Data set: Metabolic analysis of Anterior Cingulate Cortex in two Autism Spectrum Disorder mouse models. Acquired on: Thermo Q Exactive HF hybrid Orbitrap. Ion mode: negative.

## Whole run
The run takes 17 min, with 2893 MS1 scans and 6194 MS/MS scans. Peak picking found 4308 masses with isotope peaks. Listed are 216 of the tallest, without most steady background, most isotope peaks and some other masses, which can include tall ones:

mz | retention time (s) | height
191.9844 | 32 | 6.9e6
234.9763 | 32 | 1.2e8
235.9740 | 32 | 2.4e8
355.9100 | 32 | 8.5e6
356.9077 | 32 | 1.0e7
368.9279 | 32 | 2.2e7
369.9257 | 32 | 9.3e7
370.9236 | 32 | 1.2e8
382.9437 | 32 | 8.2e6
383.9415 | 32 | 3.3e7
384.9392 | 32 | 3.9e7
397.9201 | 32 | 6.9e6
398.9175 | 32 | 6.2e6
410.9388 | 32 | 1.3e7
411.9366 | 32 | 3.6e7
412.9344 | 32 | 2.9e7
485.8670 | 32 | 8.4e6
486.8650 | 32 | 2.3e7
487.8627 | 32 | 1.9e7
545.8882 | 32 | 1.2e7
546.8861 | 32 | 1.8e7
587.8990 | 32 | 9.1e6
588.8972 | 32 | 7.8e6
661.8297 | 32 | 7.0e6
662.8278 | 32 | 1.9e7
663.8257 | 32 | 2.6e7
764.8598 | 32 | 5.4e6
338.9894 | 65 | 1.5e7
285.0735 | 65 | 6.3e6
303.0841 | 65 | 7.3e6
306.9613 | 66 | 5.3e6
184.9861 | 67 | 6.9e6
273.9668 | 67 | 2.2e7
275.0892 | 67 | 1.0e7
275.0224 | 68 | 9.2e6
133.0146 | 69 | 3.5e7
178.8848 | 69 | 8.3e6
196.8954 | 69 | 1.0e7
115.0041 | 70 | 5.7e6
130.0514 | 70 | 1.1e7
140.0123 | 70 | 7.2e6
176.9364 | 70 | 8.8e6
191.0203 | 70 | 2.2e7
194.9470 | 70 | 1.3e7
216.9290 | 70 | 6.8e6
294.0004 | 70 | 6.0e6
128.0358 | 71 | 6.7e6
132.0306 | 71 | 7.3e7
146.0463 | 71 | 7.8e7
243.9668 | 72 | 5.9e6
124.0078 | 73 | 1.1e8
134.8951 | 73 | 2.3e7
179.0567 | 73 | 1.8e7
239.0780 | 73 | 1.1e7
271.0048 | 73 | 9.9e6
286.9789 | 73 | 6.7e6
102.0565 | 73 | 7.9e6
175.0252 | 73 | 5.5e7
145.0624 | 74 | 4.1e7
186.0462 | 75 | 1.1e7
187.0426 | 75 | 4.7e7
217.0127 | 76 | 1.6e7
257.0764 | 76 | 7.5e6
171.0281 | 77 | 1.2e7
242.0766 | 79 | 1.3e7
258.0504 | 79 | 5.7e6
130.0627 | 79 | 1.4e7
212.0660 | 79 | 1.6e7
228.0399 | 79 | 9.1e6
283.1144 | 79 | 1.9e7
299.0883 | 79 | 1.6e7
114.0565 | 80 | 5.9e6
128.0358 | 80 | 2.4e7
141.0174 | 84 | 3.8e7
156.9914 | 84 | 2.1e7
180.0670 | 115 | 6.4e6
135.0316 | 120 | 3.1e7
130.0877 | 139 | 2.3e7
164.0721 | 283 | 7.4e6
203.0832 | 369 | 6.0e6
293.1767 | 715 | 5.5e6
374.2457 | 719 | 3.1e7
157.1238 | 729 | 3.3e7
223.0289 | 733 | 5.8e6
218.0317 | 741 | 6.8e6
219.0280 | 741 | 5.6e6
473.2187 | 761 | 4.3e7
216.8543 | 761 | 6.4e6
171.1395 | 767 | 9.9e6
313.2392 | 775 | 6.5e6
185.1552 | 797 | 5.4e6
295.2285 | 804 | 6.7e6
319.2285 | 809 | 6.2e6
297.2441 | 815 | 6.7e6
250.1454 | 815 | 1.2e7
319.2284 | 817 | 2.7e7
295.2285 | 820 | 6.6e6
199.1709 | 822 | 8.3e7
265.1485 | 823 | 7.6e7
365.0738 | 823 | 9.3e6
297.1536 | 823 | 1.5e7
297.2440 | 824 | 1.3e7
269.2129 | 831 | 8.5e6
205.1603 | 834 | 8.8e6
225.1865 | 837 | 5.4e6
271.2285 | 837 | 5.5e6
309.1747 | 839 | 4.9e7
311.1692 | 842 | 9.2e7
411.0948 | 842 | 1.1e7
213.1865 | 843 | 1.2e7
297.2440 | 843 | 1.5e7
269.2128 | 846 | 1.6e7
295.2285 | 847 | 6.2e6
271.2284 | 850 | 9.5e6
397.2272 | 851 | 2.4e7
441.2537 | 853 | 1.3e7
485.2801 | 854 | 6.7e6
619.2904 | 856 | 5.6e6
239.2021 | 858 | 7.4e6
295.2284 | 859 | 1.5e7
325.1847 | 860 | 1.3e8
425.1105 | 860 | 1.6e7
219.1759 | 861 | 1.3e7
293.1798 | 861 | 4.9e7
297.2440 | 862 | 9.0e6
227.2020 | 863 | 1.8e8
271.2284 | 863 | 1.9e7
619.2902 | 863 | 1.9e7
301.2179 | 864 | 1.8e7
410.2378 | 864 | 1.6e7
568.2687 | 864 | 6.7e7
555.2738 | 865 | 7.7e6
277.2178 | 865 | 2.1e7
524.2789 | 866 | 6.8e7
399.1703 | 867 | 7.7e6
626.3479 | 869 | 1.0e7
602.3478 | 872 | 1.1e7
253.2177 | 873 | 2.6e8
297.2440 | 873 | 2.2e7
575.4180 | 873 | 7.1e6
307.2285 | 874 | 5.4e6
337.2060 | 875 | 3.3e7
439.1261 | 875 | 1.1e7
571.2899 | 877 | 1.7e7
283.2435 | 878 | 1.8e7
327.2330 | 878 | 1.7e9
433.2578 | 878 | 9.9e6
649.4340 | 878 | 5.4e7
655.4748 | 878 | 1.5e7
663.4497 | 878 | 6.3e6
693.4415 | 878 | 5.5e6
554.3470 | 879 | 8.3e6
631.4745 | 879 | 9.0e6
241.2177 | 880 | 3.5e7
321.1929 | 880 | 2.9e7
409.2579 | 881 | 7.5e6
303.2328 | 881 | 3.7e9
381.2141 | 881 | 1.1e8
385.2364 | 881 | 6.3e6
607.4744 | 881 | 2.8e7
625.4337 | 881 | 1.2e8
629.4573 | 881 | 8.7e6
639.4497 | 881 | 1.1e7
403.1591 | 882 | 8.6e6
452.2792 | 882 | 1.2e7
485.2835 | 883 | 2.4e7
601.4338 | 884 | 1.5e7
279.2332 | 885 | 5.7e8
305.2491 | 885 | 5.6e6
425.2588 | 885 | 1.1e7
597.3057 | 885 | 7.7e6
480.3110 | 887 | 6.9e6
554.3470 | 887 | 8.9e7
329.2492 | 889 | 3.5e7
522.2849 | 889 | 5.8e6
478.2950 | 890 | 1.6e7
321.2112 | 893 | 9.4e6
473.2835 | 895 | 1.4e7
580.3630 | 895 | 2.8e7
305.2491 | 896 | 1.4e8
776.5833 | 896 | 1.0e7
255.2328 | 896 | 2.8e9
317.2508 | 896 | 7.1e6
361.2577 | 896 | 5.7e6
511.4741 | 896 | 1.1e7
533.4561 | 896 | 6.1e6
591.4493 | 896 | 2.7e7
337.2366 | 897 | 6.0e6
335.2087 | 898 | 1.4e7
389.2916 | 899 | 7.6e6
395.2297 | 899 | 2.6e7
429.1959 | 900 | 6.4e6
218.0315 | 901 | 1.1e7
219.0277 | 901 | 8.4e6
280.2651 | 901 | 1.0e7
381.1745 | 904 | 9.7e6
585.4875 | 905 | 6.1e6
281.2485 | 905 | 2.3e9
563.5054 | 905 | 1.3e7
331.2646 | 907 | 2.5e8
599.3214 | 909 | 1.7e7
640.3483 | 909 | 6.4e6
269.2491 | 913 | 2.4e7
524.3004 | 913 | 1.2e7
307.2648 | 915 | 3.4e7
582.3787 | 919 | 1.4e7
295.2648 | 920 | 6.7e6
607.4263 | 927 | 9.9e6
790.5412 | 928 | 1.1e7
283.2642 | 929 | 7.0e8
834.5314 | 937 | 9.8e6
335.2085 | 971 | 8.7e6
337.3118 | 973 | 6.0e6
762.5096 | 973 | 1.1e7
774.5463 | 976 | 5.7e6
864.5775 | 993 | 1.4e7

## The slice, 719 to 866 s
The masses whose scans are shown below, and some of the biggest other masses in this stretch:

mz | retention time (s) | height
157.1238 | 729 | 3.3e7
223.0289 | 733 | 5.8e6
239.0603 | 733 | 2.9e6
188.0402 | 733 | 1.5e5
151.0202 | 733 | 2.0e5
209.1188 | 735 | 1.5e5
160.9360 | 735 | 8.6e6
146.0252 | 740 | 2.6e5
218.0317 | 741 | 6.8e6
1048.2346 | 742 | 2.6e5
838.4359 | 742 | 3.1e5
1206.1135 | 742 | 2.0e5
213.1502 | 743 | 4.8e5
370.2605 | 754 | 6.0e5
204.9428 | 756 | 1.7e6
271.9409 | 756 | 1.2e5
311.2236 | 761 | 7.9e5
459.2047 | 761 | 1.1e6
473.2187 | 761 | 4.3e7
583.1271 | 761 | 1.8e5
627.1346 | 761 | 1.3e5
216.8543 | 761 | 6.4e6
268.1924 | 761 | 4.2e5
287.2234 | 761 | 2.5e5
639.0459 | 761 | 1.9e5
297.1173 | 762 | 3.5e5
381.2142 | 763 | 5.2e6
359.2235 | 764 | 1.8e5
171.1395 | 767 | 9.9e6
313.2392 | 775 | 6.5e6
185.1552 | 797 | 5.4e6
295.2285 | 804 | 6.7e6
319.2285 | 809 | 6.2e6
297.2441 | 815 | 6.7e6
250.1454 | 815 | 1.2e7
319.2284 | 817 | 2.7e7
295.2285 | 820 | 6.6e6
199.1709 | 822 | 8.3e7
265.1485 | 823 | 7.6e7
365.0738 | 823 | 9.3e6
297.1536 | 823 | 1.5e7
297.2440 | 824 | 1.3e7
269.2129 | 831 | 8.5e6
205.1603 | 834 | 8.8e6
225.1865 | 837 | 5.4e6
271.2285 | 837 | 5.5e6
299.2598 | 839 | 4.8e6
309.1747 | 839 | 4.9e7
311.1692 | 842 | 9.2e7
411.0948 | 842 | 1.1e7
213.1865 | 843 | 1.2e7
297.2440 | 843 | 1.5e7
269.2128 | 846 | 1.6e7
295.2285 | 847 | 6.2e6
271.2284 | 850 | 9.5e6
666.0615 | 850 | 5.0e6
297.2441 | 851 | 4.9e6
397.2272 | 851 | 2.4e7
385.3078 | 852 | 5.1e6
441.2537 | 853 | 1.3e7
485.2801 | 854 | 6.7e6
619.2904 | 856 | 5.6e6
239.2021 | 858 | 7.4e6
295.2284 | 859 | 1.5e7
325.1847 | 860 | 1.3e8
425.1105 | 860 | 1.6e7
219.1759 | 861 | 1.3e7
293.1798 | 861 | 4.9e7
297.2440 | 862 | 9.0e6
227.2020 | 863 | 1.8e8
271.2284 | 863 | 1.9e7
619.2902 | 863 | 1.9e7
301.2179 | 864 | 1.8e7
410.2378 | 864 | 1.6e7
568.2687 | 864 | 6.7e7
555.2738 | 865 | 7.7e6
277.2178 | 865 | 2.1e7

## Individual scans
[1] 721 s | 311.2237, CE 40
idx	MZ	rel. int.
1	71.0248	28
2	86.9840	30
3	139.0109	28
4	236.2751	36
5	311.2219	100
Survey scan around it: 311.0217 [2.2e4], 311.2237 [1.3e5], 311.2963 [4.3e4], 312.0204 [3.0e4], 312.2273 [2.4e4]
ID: Tentative composition C18H31O4-.

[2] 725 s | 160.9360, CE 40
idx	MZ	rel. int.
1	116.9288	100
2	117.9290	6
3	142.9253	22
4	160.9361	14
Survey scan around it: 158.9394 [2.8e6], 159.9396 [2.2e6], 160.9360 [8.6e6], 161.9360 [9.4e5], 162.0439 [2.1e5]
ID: Likely inorganic or metal-containing ion.

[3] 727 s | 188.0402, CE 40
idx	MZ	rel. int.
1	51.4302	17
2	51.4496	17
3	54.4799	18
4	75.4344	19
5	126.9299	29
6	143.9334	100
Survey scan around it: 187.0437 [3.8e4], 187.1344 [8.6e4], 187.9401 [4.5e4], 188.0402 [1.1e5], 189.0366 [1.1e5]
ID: Likely inorganic or metal-containing ion. This scan alone may not settle the call.

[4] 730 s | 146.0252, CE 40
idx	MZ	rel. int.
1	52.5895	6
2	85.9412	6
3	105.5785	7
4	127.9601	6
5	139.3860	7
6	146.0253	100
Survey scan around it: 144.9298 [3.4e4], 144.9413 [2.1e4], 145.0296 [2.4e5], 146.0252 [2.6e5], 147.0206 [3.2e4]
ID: Tentative composition C8H4NO2-. This scan alone may not settle the call.

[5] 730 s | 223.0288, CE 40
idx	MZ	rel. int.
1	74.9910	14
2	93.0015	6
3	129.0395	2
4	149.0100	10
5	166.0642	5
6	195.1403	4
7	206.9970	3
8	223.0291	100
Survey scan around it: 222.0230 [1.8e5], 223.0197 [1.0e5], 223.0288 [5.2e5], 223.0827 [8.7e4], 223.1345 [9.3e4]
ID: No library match. Candidate ion formulas, none certain: C7H11O6S-, score 0.84. The first would be C7H12O6S as [M-H]-. Assuming C7H11O6S-: fragments: 206.9970 C6H7O6S-, 149.0100 C4H5O6-, 93.0015 C2H5O2S-, 74.9910 C2H3OS-.

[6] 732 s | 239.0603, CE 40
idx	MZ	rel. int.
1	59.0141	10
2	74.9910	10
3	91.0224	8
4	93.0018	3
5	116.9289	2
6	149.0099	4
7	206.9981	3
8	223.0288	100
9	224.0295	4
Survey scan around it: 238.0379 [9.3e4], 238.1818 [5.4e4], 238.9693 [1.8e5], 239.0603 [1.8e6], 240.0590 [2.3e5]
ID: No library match. Candidate ion formulas, none certain: C8H15O6S-, score 0.89. The first would be C8H16O6S as [M-H]-. Assuming C8H15O6S-: assigned ions: 223.0288 C7H11O6S-, 149.0099 C4H5O6-, 91.0224 C3H7OS-, 74.9910 C2H3OS-, 59.0141 C2H3O2-.

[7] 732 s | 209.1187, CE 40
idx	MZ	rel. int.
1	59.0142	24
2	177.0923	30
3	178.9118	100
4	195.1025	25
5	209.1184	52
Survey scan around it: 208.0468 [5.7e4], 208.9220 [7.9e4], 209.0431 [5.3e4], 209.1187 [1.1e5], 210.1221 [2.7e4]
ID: Tentative composition C12H17O3-. The spectrum may be mixed.

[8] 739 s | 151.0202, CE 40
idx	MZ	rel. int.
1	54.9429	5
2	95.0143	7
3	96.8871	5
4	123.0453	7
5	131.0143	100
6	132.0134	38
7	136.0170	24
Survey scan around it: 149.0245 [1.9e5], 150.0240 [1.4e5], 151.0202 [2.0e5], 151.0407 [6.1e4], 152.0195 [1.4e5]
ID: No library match. No formula scored well. Losses from the precursor: HF to 131.0143.

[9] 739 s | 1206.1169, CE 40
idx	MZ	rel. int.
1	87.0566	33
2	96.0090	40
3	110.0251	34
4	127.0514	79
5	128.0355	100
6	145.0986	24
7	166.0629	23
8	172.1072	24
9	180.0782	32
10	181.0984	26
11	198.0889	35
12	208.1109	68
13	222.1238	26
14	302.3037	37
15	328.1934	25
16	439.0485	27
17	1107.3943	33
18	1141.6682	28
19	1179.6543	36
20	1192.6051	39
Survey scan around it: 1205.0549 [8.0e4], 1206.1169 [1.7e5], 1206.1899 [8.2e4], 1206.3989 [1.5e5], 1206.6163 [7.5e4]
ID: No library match. No formula scored well. The spectrum may be mixed.

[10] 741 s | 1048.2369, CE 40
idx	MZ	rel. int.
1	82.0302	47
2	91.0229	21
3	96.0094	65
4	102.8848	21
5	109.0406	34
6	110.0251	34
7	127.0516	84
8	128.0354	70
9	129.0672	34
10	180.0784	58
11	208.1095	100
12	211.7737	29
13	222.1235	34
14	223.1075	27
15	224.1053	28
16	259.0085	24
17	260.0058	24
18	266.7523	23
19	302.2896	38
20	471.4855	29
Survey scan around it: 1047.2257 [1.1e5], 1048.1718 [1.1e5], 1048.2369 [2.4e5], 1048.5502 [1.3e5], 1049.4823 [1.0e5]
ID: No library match. No formula scored well. The spectrum may be mixed.

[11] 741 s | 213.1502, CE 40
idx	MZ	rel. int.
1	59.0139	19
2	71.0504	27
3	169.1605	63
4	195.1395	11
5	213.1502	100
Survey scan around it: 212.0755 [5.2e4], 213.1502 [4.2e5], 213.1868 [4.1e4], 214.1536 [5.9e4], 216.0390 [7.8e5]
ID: Ion C12H21O3-, likely [M-H]- of C12H22O3; structure open.
Assigned peaks: 213.1502 precursor; 195.1395 C12H19O2- (loss of H2O); 169.1605 C11H21O- (loss of CO2); 71.0504 C4H7O-; 59.0139 C2H3O2-

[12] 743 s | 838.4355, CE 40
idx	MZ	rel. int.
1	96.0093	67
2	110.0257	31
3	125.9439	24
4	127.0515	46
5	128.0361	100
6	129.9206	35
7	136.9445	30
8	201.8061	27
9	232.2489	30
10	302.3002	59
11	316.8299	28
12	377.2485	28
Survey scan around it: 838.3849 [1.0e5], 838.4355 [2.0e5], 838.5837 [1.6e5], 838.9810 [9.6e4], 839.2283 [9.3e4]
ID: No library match. No formula scored well. The spectrum may be mixed.

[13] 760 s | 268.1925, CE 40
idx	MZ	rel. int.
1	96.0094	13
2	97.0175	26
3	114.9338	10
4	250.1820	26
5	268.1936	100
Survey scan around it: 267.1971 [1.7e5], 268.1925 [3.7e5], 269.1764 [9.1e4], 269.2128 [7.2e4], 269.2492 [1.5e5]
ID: The ion is C15H26NO3-.
Assigned peaks: 268.1936 precursor; 250.1820 C15H24NO2- (loss of H2O); 97.0175 C4H3NO2-•; 96.0094 C4H2NO2-

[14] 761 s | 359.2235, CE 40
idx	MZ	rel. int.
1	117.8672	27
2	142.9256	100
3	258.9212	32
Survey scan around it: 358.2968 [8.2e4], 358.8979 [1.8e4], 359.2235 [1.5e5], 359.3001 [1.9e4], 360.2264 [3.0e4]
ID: Tentative composition C22H31O4-. Much of the strong signal is not assigned to this ion.

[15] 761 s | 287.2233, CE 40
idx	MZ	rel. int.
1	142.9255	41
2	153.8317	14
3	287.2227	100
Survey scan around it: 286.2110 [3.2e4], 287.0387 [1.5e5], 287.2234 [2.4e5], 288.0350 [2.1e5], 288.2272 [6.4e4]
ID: Tentative composition C16H31O4-. This scan alone may not settle the call.

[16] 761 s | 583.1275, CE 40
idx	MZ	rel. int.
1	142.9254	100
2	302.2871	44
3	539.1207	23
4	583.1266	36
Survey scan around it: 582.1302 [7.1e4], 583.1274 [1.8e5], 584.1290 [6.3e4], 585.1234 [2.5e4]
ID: Likely inorganic or metal-containing ion. This scan alone may not settle the call.

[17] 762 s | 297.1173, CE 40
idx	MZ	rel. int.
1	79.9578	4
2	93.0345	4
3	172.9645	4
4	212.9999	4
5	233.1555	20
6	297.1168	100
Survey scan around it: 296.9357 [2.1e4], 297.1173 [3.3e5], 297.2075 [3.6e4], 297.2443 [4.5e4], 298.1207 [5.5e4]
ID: Tentative composition C15H21O4S-.
Ranked candidates for C15H22O4S [M-H]-: 0.24 4-nonanoylbenzenesulfonic acid, CCCCCCCCC(=O)c1ccc(S(=O)(=O)O)cc1; 0.05 4-(7-methyloctanoyl)benzenesulfonic acid, CC(C)CCCCCC(=O)c1ccc(S(=O)(=O)O)cc1; 0.71 something else
Assigned peaks: 297.1168 precursor; 233.1555 C15H21O2- (loss of O2S); 93.0345 C6H5O-

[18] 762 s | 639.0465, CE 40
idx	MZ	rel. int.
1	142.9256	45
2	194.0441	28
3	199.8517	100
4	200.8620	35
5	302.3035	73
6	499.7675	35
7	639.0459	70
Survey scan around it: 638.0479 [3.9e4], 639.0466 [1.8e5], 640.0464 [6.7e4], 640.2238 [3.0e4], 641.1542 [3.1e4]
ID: Likely inorganic or metal-containing ion.

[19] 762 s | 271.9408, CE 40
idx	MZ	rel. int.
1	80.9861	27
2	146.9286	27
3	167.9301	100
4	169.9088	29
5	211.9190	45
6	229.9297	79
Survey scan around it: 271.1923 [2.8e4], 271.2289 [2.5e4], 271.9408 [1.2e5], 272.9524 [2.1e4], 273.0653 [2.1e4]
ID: Likely inorganic or metal-containing ion.

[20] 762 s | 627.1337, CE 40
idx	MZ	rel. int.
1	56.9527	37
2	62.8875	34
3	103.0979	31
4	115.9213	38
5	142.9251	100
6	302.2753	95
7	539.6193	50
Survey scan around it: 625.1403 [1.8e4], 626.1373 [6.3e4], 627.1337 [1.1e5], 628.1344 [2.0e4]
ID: Likely inorganic or metal-containing ion.

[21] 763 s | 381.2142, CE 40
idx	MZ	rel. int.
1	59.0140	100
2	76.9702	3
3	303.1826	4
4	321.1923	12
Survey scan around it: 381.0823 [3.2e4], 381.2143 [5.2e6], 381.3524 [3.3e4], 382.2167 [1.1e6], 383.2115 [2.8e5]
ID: Formula only (level 4): ion C17H33O9-; adduct uncertain.
Assigned peaks: 321.1923 C15H29O7- (loss of C2H4O2); 303.1826 C15H27O6- (loss of C2H6O3); 59.0140 C2H3O2-

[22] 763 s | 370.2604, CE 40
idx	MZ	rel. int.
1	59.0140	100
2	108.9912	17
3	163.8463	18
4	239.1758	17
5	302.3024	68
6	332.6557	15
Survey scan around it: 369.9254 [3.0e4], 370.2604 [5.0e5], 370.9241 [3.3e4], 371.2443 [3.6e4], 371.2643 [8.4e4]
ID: Tentative composition C20H36NO5-. Much of the strong signal is not assigned to this ion.

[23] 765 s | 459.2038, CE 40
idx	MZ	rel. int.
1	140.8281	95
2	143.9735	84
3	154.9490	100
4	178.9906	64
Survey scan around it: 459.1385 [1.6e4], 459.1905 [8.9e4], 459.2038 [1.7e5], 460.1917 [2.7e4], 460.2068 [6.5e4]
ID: Tentative composition C25H31O8-. This scan alone may not settle the call. Much of the strong signal is not assigned to this ion.

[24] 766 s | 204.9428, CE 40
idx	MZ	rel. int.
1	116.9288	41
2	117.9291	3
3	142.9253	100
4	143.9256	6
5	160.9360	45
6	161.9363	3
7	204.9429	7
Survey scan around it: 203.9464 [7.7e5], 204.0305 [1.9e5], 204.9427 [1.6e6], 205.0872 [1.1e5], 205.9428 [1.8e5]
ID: Likely inorganic or metal-containing ion.

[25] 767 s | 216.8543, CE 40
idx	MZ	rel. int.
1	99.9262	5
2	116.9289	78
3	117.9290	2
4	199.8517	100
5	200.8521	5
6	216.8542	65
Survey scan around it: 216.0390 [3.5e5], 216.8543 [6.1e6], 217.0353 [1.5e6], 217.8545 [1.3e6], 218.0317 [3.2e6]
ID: Likely inorganic or metal-containing ion.

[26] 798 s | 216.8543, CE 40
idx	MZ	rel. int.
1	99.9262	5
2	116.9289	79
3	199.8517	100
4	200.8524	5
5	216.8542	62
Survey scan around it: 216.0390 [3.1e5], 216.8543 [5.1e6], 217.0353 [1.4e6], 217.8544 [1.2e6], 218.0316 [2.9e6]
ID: Likely inorganic or metal-containing ion.

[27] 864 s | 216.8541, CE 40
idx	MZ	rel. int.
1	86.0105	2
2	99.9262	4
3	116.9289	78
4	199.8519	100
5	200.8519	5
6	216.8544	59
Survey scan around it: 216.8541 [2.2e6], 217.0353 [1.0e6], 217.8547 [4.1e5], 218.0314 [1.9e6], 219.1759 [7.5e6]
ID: Likely inorganic or metal-containing ion.

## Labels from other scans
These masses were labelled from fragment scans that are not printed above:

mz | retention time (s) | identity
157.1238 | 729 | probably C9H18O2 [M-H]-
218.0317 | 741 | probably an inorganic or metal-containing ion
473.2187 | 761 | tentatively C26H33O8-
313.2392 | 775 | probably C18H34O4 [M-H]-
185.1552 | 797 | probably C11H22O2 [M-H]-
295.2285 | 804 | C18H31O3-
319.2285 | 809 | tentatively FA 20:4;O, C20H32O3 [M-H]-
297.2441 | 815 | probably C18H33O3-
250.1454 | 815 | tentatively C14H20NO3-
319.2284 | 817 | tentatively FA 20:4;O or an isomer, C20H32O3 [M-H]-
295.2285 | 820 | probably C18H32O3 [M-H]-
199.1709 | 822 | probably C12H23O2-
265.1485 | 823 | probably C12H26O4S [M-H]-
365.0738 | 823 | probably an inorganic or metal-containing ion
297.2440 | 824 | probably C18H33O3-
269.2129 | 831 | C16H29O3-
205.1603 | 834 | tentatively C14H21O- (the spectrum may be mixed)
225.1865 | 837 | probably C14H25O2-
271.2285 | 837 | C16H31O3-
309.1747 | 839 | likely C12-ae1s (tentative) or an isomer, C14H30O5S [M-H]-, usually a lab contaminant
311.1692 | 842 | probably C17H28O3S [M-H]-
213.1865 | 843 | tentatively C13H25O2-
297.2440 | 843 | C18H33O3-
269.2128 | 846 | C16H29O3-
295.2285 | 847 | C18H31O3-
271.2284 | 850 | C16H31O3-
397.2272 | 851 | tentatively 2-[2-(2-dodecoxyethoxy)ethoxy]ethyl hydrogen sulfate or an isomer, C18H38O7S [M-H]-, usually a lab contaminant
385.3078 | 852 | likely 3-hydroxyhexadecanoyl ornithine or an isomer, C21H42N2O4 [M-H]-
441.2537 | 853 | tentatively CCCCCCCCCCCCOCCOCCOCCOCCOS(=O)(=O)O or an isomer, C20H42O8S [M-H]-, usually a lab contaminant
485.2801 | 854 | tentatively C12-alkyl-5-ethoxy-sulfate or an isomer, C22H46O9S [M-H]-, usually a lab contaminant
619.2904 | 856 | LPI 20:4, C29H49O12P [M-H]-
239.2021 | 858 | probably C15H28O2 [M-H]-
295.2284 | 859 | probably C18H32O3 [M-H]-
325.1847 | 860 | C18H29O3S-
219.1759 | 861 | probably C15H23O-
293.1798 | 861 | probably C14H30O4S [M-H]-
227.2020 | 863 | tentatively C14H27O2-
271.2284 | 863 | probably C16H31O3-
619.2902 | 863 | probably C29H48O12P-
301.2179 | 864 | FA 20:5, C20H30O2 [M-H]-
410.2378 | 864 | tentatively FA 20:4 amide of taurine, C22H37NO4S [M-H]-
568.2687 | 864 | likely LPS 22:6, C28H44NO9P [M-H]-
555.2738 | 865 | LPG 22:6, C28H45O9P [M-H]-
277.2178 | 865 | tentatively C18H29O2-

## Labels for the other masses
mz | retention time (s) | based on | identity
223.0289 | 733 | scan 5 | unassigned
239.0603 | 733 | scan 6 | unassigned
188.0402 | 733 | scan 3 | probably an inorganic or metal-containing ion
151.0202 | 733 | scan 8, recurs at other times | unassigned (perhaps background, or a peak's tail)
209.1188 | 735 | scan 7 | tentatively C12H17O3- (the spectrum may be mixed)
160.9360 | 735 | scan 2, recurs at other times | probably an inorganic or metal-containing ion (perhaps background, or a peak's tail)
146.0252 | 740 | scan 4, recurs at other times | tentatively C8H4NO2- (perhaps background, or a peak's tail)
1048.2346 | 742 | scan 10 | unassigned
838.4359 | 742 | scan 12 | unassigned
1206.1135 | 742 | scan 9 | unassigned
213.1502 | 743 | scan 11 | probably C12H22O3 [M-H]-
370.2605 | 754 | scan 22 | tentatively C20H36NO5- (the spectrum may be mixed)
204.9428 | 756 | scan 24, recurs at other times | probably an inorganic or metal-containing ion (perhaps background, or a peak's tail)
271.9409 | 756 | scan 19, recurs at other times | probably an inorganic or metal-containing ion (perhaps background, or a peak's tail)
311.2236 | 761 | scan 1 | tentatively C18H31O4-
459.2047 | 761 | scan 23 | tentatively C25H31O8- (the spectrum may be mixed)
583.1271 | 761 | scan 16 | probably an inorganic or metal-containing ion
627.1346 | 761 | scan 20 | probably an inorganic or metal-containing ion
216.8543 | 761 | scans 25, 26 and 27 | probably an inorganic or metal-containing ion
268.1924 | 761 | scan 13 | C15H26NO3-
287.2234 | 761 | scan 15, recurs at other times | tentatively C16H31O4- (perhaps background, or a peak's tail)
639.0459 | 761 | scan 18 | probably an inorganic or metal-containing ion
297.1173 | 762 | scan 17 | tentatively C15H21O4S-
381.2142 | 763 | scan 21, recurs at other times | C17H33O9- (perhaps background, or a peak's tail)
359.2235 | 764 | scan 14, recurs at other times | tentatively C22H31O4- (the spectrum may be mixed) (perhaps background, or a peak's tail)
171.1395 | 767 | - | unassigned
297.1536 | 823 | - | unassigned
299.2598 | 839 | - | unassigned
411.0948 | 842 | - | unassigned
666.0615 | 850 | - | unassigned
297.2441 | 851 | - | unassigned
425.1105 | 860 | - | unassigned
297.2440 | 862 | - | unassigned